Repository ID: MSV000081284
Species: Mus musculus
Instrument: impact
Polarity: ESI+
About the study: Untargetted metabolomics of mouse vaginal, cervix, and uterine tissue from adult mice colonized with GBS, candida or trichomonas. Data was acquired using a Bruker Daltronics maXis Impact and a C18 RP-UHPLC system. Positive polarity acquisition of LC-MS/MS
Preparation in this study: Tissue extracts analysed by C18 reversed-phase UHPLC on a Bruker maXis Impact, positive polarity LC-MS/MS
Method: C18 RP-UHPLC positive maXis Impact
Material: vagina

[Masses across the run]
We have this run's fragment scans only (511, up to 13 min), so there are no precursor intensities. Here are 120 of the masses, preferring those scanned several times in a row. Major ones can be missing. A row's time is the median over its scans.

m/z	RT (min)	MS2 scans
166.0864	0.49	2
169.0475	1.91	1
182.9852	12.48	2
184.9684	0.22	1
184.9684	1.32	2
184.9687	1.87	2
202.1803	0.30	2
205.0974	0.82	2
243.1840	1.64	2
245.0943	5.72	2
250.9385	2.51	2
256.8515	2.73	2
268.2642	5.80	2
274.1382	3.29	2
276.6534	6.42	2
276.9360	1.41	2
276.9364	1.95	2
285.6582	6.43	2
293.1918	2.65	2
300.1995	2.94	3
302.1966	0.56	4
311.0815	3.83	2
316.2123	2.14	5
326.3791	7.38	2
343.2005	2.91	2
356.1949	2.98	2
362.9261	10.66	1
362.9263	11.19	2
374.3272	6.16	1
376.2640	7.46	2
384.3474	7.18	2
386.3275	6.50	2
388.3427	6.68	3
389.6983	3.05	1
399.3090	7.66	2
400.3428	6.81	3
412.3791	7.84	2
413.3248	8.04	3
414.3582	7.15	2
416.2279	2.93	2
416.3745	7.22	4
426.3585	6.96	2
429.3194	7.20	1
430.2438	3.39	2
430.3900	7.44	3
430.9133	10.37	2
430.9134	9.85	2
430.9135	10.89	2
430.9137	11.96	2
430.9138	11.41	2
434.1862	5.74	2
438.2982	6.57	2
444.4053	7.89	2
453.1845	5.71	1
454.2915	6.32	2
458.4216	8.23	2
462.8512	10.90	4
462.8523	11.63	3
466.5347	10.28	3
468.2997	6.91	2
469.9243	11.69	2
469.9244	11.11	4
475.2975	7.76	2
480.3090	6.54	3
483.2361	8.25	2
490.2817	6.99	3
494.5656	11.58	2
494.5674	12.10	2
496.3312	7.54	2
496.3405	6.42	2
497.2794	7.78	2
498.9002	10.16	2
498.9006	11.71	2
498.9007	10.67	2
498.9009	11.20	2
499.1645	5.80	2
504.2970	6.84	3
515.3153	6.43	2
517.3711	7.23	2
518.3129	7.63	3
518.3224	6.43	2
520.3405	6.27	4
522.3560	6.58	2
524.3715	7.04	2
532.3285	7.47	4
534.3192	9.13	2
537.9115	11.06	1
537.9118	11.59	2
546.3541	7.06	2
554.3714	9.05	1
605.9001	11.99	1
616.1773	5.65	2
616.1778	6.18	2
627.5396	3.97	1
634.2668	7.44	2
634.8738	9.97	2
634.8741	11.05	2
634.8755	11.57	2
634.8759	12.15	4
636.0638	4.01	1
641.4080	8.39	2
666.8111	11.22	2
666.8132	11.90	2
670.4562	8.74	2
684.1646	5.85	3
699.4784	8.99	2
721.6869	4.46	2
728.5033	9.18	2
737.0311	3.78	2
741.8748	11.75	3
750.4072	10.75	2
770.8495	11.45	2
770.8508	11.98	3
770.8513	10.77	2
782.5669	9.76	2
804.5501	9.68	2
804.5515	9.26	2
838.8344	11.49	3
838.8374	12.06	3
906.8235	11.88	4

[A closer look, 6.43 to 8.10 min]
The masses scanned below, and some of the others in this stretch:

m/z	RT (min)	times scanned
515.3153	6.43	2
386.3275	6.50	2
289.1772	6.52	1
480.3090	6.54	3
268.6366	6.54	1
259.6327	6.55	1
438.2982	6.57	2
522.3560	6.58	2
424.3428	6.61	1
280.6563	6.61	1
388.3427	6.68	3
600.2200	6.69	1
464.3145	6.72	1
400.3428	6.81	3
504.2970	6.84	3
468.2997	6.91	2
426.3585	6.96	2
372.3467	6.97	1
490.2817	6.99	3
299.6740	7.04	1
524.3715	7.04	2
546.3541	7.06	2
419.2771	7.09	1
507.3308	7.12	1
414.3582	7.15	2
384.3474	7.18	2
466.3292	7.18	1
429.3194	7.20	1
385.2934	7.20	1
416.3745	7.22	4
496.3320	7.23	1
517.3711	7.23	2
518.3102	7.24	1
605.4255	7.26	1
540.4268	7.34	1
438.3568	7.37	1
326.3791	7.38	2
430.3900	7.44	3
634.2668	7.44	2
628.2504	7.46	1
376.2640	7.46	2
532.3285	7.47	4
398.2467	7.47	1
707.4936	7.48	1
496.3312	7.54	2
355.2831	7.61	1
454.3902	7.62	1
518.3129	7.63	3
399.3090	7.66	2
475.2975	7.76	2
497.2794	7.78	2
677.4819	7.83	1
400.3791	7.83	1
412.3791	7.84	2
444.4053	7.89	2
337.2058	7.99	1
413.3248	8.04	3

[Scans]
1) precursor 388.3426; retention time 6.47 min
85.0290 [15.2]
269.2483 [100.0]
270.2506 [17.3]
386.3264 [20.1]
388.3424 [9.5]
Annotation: Best ion formula, uncertain: C22H46NO4+. A better scan would help confirm this.
Assigned peaks:
m/z 388.3424 C22H46NO4+ (precursor)
m/z 269.2483 C17H33O2+
m/z 85.0290 C4H5O2+

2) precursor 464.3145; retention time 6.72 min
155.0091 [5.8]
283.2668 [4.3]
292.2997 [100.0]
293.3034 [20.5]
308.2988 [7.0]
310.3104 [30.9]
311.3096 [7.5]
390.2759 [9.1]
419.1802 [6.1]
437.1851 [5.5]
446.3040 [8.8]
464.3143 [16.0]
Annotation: Lipid LPE O-18:2 (C23H46NO6P, [M+H]+); chains and positions are not fixed. A better scan would help confirm this.
Assigned peaks:
m/z 464.3143 C23H47NO6P+ (precursor)
m/z 446.3040 C23H45NO5P+
m/z 390.2759 C20H41NO4P+
m/z 310.3104 C20H40NO+
m/z 292.2997 C20H38N+

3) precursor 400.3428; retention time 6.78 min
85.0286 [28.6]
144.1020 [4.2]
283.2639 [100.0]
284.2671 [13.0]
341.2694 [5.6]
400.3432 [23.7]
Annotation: Ion formula C23H46NO4+; adduct and structure open.
Assigned peaks:
m/z 400.3432 C23H46NO4+ (precursor)
m/z 341.2694 C20H37O4+
m/z 283.2639 C18H35O2+
m/z 144.1020 C7H14NO2+
m/z 85.0286 C4H5O2+

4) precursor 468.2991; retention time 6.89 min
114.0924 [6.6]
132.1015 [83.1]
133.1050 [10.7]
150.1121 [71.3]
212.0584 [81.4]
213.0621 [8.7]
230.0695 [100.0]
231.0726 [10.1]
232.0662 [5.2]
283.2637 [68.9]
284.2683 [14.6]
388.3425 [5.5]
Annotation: Likely formula C22H45NO7S ([M+H]+, ion C22H46NO7S+).
Possible structures for C22H45NO7S [M+H]+ (probability):
CCCCCCCCCCCCCCCC(=O)OCCN(CCO)CCOS(=O)(=O)O (in silico): 22%
other: 78%
Assigned peaks:
m/z 388.3425 C22H46NO4+
m/z 283.2637 C18H35O2+
m/z 230.0695 C6H16NO6S+
m/z 212.0584 C6H14NO5S+
m/z 150.1121 C6H16NO3+
m/z 132.1015 C6H14NO2+

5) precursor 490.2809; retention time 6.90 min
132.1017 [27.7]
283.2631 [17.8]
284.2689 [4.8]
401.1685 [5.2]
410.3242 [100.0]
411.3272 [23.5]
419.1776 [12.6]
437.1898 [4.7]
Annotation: Appears at about the same time as scan 4, and together they fit one molecule, C22H45NO7S, as [M+H]+ there and [M+Na]+ here. That would make the ion C22H45NNaO7S+.
Possible structures for C22H45NO7S [M+Na]+ (probability):
CCCCCCCCCCCCCCCC(=O)OCCN(CCO)CCOS(=O)(=O)O (in silico): 20%
other: 80%
Assigned peaks:
m/z 410.3242 C22H45NNaO4+
m/z 283.2631 C18H35O2+
m/z 132.1017 C6H14NO2+

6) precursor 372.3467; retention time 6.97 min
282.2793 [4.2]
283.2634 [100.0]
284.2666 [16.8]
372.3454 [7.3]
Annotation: Likely formula C22H46NO3 ([M]+, ion C22H46NO3+).
Possible structures for C22H46NO3 [M]+ (probability):
2-hexadecanoyloxyethyl-(2-hydroxyethyl)-dimethylazanium, CCCCCCCCCCCCCCCC(=O)OCC[N+](C)(C)CCO: 49%
other: 51%
Assigned peaks:
m/z 372.3454 C22H46NO3+ (precursor)
m/z 283.2634 C18H35O2+
m/z 282.2793 C18H36NO+

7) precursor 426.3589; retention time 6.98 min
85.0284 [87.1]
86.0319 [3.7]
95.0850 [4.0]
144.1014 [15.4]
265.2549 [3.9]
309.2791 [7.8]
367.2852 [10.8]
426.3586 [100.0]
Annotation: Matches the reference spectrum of CAR 18:1: C25H47NO4, ion [M+H]+. The chain is known only by its carbons and double bonds. Class: acylcarnitine.
Assigned peaks:
m/z 426.3586 C25H48NO4+ (precursor)
m/z 367.2852 C22H39O4+
m/z 144.1014 C7H14NO2+
m/z 95.0850 C7H11+
m/z 85.0284 C4H5O2+

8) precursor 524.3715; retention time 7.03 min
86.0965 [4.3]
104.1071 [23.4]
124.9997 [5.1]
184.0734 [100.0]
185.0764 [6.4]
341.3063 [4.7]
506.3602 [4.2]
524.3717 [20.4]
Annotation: lysophosphatidylcholine; LPC 18:0; C26H54NO7P; [M+H]+.
Assigned peaks:
m/z 524.3717 C26H55NO7P+ (precursor)
m/z 506.3602 C26H53NO6P+
m/z 341.3063 C21H41O3+
m/z 184.0734 C5H15NO4P+
m/z 124.9997 C2H6O4P+
m/z 104.1071 C5H14NO+
m/z 86.0965 C5H12N+

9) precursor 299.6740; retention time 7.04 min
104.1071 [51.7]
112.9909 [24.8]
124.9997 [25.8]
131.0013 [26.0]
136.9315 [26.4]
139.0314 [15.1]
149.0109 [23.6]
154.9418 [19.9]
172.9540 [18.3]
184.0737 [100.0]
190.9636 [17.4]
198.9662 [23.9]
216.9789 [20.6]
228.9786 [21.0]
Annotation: Formula: undetermined. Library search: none.

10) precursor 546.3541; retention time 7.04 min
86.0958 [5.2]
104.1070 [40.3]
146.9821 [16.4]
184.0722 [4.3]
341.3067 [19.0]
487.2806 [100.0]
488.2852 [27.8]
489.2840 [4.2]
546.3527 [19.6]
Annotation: Appears at about the same time as scan 8, and the two masses fit one molecule, C26H54NO7P, as [M+H]+ there and [M+Na]+ here. LPC 18:0, C26H54NO7P, [M+Na]+ (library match). Compound class: lysophosphatidylcholine.
Assigned peaks:
m/z 487.2806 C23H45NaO7P+
m/z 146.9821 C2H5NaO4P+
m/z 104.1070 C5H14NO+
m/z 86.0958 C5H12N+

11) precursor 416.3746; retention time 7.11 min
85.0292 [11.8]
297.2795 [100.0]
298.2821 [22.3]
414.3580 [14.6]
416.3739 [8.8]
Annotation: Best ion formula, uncertain: C24H50NO4+.
Possible structures for C24H50NO4 [M]+ (probability):
CCCCCCCCCCCCCCCCC(=O)OCC[N+](C)(CCO)CCO (in silico): 11%
other: 89%
Assigned peaks:
m/z 416.3739 C24H50NO4+ (precursor)
m/z 297.2795 C19H37O2+
m/z 85.0292 C4H5O2+

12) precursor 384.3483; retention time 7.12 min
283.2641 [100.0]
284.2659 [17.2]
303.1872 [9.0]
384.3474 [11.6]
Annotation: Best ion formula, uncertain: C23H46NO3+.
Assigned peaks:
m/z 384.3474 C23H46NO3+ (precursor)
m/z 283.2641 C18H35O2+

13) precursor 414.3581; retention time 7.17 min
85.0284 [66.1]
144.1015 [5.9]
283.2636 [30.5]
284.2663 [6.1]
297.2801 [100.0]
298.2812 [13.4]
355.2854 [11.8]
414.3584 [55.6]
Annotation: Fragments are those of a acylcarnitine. Mass fits CAR 17:0, C24H47NO4, as [M+H]+.
Assigned peaks:
m/z 414.3584 C24H48NO4+ (precursor)
m/z 355.2854 C21H39O4+
m/z 297.2801 C19H37O2+
m/z 283.2636 C18H35O2+
m/z 144.1015 C7H14NO2+
m/z 85.0284 C4H5O2+

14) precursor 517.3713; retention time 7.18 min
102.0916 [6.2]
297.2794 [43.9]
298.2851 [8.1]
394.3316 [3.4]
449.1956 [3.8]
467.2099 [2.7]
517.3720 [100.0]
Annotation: Best ion formula, uncertain: C26H54NaO8+. Another ion of the same compound would help confirm this.
Assigned peaks:
m/z 517.3720 C26H54NaO8+ (precursor)
m/z 297.2794 C19H37O2+

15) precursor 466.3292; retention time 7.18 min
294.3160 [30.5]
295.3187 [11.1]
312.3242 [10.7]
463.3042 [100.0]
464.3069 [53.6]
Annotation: Ion formula C23H49NO6P+; adduct and structure open. A better scan would help confirm this.

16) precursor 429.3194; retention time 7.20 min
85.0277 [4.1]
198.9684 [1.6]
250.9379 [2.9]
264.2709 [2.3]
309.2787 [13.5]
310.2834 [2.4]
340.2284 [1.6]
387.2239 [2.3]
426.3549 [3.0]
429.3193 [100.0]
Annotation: Best ion formula, uncertain: C24H45O6+. A better scan would help confirm this.
Assigned peaks:
m/z 429.3193 C24H45O6+ (precursor)
m/z 309.2787 C20H37O2+
m/z 85.0277 C4H5O2+

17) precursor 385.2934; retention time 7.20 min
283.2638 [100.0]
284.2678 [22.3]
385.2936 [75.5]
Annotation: Ranked ion formulas (unconfirmed): C22H41O5+, score 0.15. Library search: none.

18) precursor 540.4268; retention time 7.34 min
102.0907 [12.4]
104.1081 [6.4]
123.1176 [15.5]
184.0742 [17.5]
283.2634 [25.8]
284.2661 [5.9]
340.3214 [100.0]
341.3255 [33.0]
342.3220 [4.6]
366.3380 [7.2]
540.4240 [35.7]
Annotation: Likely formula C31H57NO6 ([M+H]+, ion C31H58NO6+). Likely class: Fatty Acyls.
Possible structures for C31H57NO6 [M+H]+ (probability):
CCCCCCCCCCCCCCCC(=O)OCCN1C(C)(C)CC(OC(=O)CCC(=O)O)CC1(C)C (in silico): 23%
other: 77%
Assigned peaks:
m/z 540.4240 C31H58NO6+ (precursor)
m/z 366.3380 C23H44NO2+
m/z 340.3214 C21H42NO2+
m/z 283.2634 C18H35O2+
m/z 123.1176 C9H15+
m/z 102.0907 C5H12NO+

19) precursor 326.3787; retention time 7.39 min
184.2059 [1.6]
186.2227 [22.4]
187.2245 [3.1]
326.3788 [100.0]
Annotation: Ion formula C22H48N+; adduct and structure open. A better scan would help confirm this.

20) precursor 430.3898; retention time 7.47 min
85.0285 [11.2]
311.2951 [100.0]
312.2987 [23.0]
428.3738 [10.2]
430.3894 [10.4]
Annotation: Best ion formula, uncertain: C25H52NO4+.
Possible structures for C25H52NO4 [M]+ (probability):
bis(2-hydroxyethyl)-methyl-(2-octadecanoyloxyethyl)azanium, CCCCCCCCCCCCCCCCCC(=O)OCC[N+](C)(CCO)CCO: 21%
other: 79%
Assigned peaks:
m/z 430.3894 C25H52NO4+ (precursor)
m/z 311.2951 C20H39O2+
m/z 85.0285 C4H5O2+

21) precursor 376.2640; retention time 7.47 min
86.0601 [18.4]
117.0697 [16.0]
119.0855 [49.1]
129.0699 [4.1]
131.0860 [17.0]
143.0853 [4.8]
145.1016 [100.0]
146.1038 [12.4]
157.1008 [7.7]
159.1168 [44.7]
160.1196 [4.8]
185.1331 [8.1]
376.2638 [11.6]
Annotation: Best ion formula, uncertain: C26H34NO+.
Assigned peaks:
m/z 376.2638 C26H34NO+ (precursor)
m/z 185.1331 C14H17+
m/z 159.1168 C12H15+
m/z 157.1008 C12H13+
m/z 145.1016 C11H13+
m/z 143.0853 C11H11+
m/z 131.0860 C10H11+
m/z 129.0699 C10H9+
m/z 119.0855 C9H11+
m/z 117.0697 C9H9+
m/z 86.0601 C4H8NO+

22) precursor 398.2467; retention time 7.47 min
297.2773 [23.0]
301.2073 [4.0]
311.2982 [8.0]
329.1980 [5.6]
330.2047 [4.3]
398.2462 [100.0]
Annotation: Best ion formula, uncertain: C21H37NO4P+.

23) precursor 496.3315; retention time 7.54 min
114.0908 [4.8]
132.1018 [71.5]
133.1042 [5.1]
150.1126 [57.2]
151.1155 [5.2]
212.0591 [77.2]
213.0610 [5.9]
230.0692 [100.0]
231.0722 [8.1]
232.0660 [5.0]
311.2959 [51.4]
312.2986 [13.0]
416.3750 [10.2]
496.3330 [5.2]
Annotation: Likely formula C24H49NO7S ([M+H]+, ion C24H50NO7S+).
Possible structures for C24H49NO7S [M+H]+ (probability):
CCCCCCCCCCCCCCCCCC(=O)OCCN(CCO)CCOS(=O)(=O)O (in silico): 21%
other: 79%
Assigned peaks:
m/z 496.3330 C24H50NO7S+ (precursor)
m/z 416.3750 C24H50NO4+
m/z 311.2959 C20H39O2+
m/z 230.0692 C6H16NO6S+
m/z 212.0591 C6H14NO5S+
m/z 150.1126 C6H16NO3+
m/z 132.1018 C6H14NO2+
m/z 114.0908 C6H12NO+

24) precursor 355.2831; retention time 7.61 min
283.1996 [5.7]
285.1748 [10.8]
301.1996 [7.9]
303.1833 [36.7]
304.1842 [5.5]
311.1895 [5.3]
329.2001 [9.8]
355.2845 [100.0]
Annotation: Best ion formula, uncertain: C21H39O4+. A better scan would help confirm this.

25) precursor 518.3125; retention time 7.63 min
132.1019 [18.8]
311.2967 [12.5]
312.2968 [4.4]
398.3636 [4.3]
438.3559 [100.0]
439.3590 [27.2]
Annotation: Likely formula C24H49NO7S ([M+Na]+, ion C24H49NNaO7S+).
Possible structures for C24H49NO7S [M+Na]+ (probability):
CCCCCCCCCCCCCCCCCC(=O)OCCN(CCO)CCOS(=O)(=O)O (in silico): 21%
other: 79%
Assigned peaks:
m/z 438.3559 C24H49NNaO4+
m/z 132.1019 C6H14NO2+

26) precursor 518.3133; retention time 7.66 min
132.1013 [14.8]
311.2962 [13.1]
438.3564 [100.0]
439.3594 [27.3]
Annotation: Likely formula C24H49NO7S ([M+Na]+, ion C24H49NNaO7S+).
Possible structures for C24H49NO7S [M+Na]+ (probability):
CCCCCCCCCCCCCCCCCC(=O)OCCN(CCO)CCOS(=O)(=O)O (in silico): 21%
other: 79%
Assigned peaks:
m/z 438.3564 C24H49NNaO4+
m/z 132.1013 C6H14NO2+

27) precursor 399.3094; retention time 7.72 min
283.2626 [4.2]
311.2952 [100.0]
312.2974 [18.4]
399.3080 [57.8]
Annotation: Ranked ion formulas (unconfirmed): C23H43O5+, score 0.30. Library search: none.

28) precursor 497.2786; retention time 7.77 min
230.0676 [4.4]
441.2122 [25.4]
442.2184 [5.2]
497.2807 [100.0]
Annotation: Best ion formula, uncertain: C24H41N4O5S+. A better scan would help confirm this.

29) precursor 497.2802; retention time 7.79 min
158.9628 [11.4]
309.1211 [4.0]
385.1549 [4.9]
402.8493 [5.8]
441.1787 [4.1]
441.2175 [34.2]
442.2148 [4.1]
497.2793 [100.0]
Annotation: Tentatively Cc1c(C)c(S(=O)(=O)NC(N)=NCCCC(N)C(=O)OC(C)(C)C)c(C)c2c1OC(C)(C)CC2 (C24H40N4O5S, [M+H]+). A better scan would help confirm this.
Possible structures for C24H40N4O5S [M+H]+ (probability):
Cc1c(C)c(S(=O)(=O)NC(N)=NCCCC(N)C(=O)OC(C)(C)C)c(C)c2c1OC(C)(C)CC2: 53%
other: 47%
Assigned peaks:
m/z 497.2793 C24H41N4O5S+ (precursor)
m/z 441.2175 C20H33N4O5S+
m/z 385.1549 C16H25N4O5S+
m/z 309.1211 C10H21N4O5S+
m/z 158.9628 C4HNO4S+•

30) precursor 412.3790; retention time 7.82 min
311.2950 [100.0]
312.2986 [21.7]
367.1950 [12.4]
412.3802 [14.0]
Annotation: Best ion formula, uncertain: C25H50NO3+.
Possible structures for C25H50NO3 [M]+ (probability):
2-(4-methylmorpholin-4-ium-4-yl)ethyl octadecanoate, CCCCCCCCCCCCCCCCCC(=O)OCC[N+]1(C)CCOCC1: 24%
other: 76%
Assigned peaks:
m/z 412.3802 C25H50NO3+ (precursor)
m/z 311.2950 C20H39O2+

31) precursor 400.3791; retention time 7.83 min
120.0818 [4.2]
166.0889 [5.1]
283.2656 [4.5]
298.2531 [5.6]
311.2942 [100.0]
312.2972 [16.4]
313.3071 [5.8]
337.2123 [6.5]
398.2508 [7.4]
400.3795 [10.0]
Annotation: Best ion formula, uncertain: C24H50NO3+. A better scan would help confirm this.
Possible structures for C24H50NO3 [M]+ (probability):
2-hydroxyethyl-dimethyl-(2-octadecanoyloxyethyl)azanium, CCCCCCCCCCCCCCCCCC(=O)OCC[N+](C)(C)CCO: 33%
other: 67%
Assigned peaks:
m/z 400.3795 C24H50NO3+ (precursor)
m/z 311.2942 C20H39O2+

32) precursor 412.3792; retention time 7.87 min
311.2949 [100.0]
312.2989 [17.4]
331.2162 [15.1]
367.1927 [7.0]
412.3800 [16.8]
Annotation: Best ion formula, uncertain: C25H50NO3+. Another ion of the same compound would help confirm this.
Assigned peaks:
m/z 412.3800 C25H50NO3+ (precursor)
m/z 311.2949 C20H39O2+

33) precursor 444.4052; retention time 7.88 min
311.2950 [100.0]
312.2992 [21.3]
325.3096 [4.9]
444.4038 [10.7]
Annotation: Best ion formula, uncertain: C26H54NO4+.
Possible structures for C26H54NO4 [M]+ (probability):
CCCCCCCCCCCCCCCCCC(=O)OCC[N+](C)(C)CCOCCO (in silico): 11%
other: 89%
Assigned peaks:
m/z 444.4038 C26H54NO4+ (precursor)
m/z 325.3096 C21H41O2+
m/z 311.2950 C20H39O2+

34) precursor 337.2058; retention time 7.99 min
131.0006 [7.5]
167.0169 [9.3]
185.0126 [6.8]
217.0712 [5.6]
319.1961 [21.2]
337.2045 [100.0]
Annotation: Best ion formula, uncertain: C19H30ClN2O+. A better scan would help confirm this.

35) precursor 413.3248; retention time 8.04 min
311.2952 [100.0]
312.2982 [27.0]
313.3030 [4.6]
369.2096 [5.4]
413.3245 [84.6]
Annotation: Ranked ion formulas (unconfirmed): C24H45O5+, score 0.23. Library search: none.

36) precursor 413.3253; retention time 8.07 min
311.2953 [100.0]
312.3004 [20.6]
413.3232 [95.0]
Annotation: Ranked ion formulas (unconfirmed): C24H45O5+, score 0.12. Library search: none.

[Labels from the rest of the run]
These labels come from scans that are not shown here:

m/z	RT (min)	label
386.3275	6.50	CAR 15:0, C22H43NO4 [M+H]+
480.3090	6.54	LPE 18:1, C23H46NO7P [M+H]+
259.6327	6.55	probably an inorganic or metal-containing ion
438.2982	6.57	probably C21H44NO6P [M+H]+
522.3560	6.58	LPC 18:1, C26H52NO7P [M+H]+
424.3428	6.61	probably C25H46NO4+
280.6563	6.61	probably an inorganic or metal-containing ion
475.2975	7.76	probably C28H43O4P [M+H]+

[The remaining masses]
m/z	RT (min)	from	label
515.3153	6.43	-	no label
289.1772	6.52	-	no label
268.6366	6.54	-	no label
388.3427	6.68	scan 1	tentatively C22H46NO4+
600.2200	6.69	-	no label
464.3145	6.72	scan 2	likely LPE O-18:2, C23H46NO6P [M+H]+
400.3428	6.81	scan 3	C23H46NO4+
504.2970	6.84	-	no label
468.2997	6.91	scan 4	probably C22H45NO7S [M+H]+
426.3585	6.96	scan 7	putatively CAR 18:1, C25H47NO4 [M+H]+
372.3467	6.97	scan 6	probably C22H46NO3 [M]+
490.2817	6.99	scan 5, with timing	probably [M+Na]+ of the molecule that gives 468.2997 (C22H45NO7S)
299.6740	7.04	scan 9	no label
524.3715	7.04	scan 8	LPC 18:0, C26H54NO7P [M+H]+
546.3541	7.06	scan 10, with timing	probably [M+Na]+ of the molecule that gives 524.3715 (LPC 18:0)
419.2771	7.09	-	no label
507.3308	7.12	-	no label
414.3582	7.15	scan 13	CAR 17:0, C24H47NO4 [M+H]+
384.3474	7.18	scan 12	tentatively C23H46NO3+
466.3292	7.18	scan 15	probably C23H49NO6P+
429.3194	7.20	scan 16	tentatively C24H45O6+
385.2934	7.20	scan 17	no label
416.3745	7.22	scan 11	tentatively C24H50NO4+
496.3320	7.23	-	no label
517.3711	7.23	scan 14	tentatively C26H54NaO8+
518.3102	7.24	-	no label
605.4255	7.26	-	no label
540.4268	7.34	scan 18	probably C31H57NO6 [M+H]+
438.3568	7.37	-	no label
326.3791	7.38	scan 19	probably C22H48N+
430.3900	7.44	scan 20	tentatively C25H52NO4+
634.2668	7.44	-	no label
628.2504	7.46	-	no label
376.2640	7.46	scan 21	tentatively C26H34NO+
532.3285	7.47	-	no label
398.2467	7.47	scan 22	tentatively C21H37NO4P+
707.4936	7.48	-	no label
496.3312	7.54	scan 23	probably C24H49NO7S [M+H]+
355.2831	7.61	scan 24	tentatively C21H39O4+
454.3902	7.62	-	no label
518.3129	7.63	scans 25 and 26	probably C24H49NO7S [M+Na]+
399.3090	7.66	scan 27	no label
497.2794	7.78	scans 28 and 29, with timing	tentatively Cc1c(C)c(S(=O)(=O)NC(N)=NCCCC(N)C(=O)OC(C)(C)C)c(C)c2c1OC(C)(C)CC2, C24H40N4O5S [M+H]+, though it may just be [M+Na]+ of the molecule that gives 475.2975 (C28H43O4P)
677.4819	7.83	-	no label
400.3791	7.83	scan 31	tentatively C24H50NO3+
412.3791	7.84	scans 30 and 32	tentatively C25H50NO3+
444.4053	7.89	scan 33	tentatively C26H54NO4+
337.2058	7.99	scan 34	tentatively C19H30ClN2O+
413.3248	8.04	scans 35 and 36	no label

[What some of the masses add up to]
- At 6.91 min, 2 masses probably come from one molecule, C22H45NO7S: 468.2997 [M+H]+ and 490.2817 [M+Na]+.
- At 7.04 min, 2 masses probably come from one molecule, LPC 18:0 (C26H54NO7P): 524.3715 [M+H]+ and 546.3541 [M+Na]+.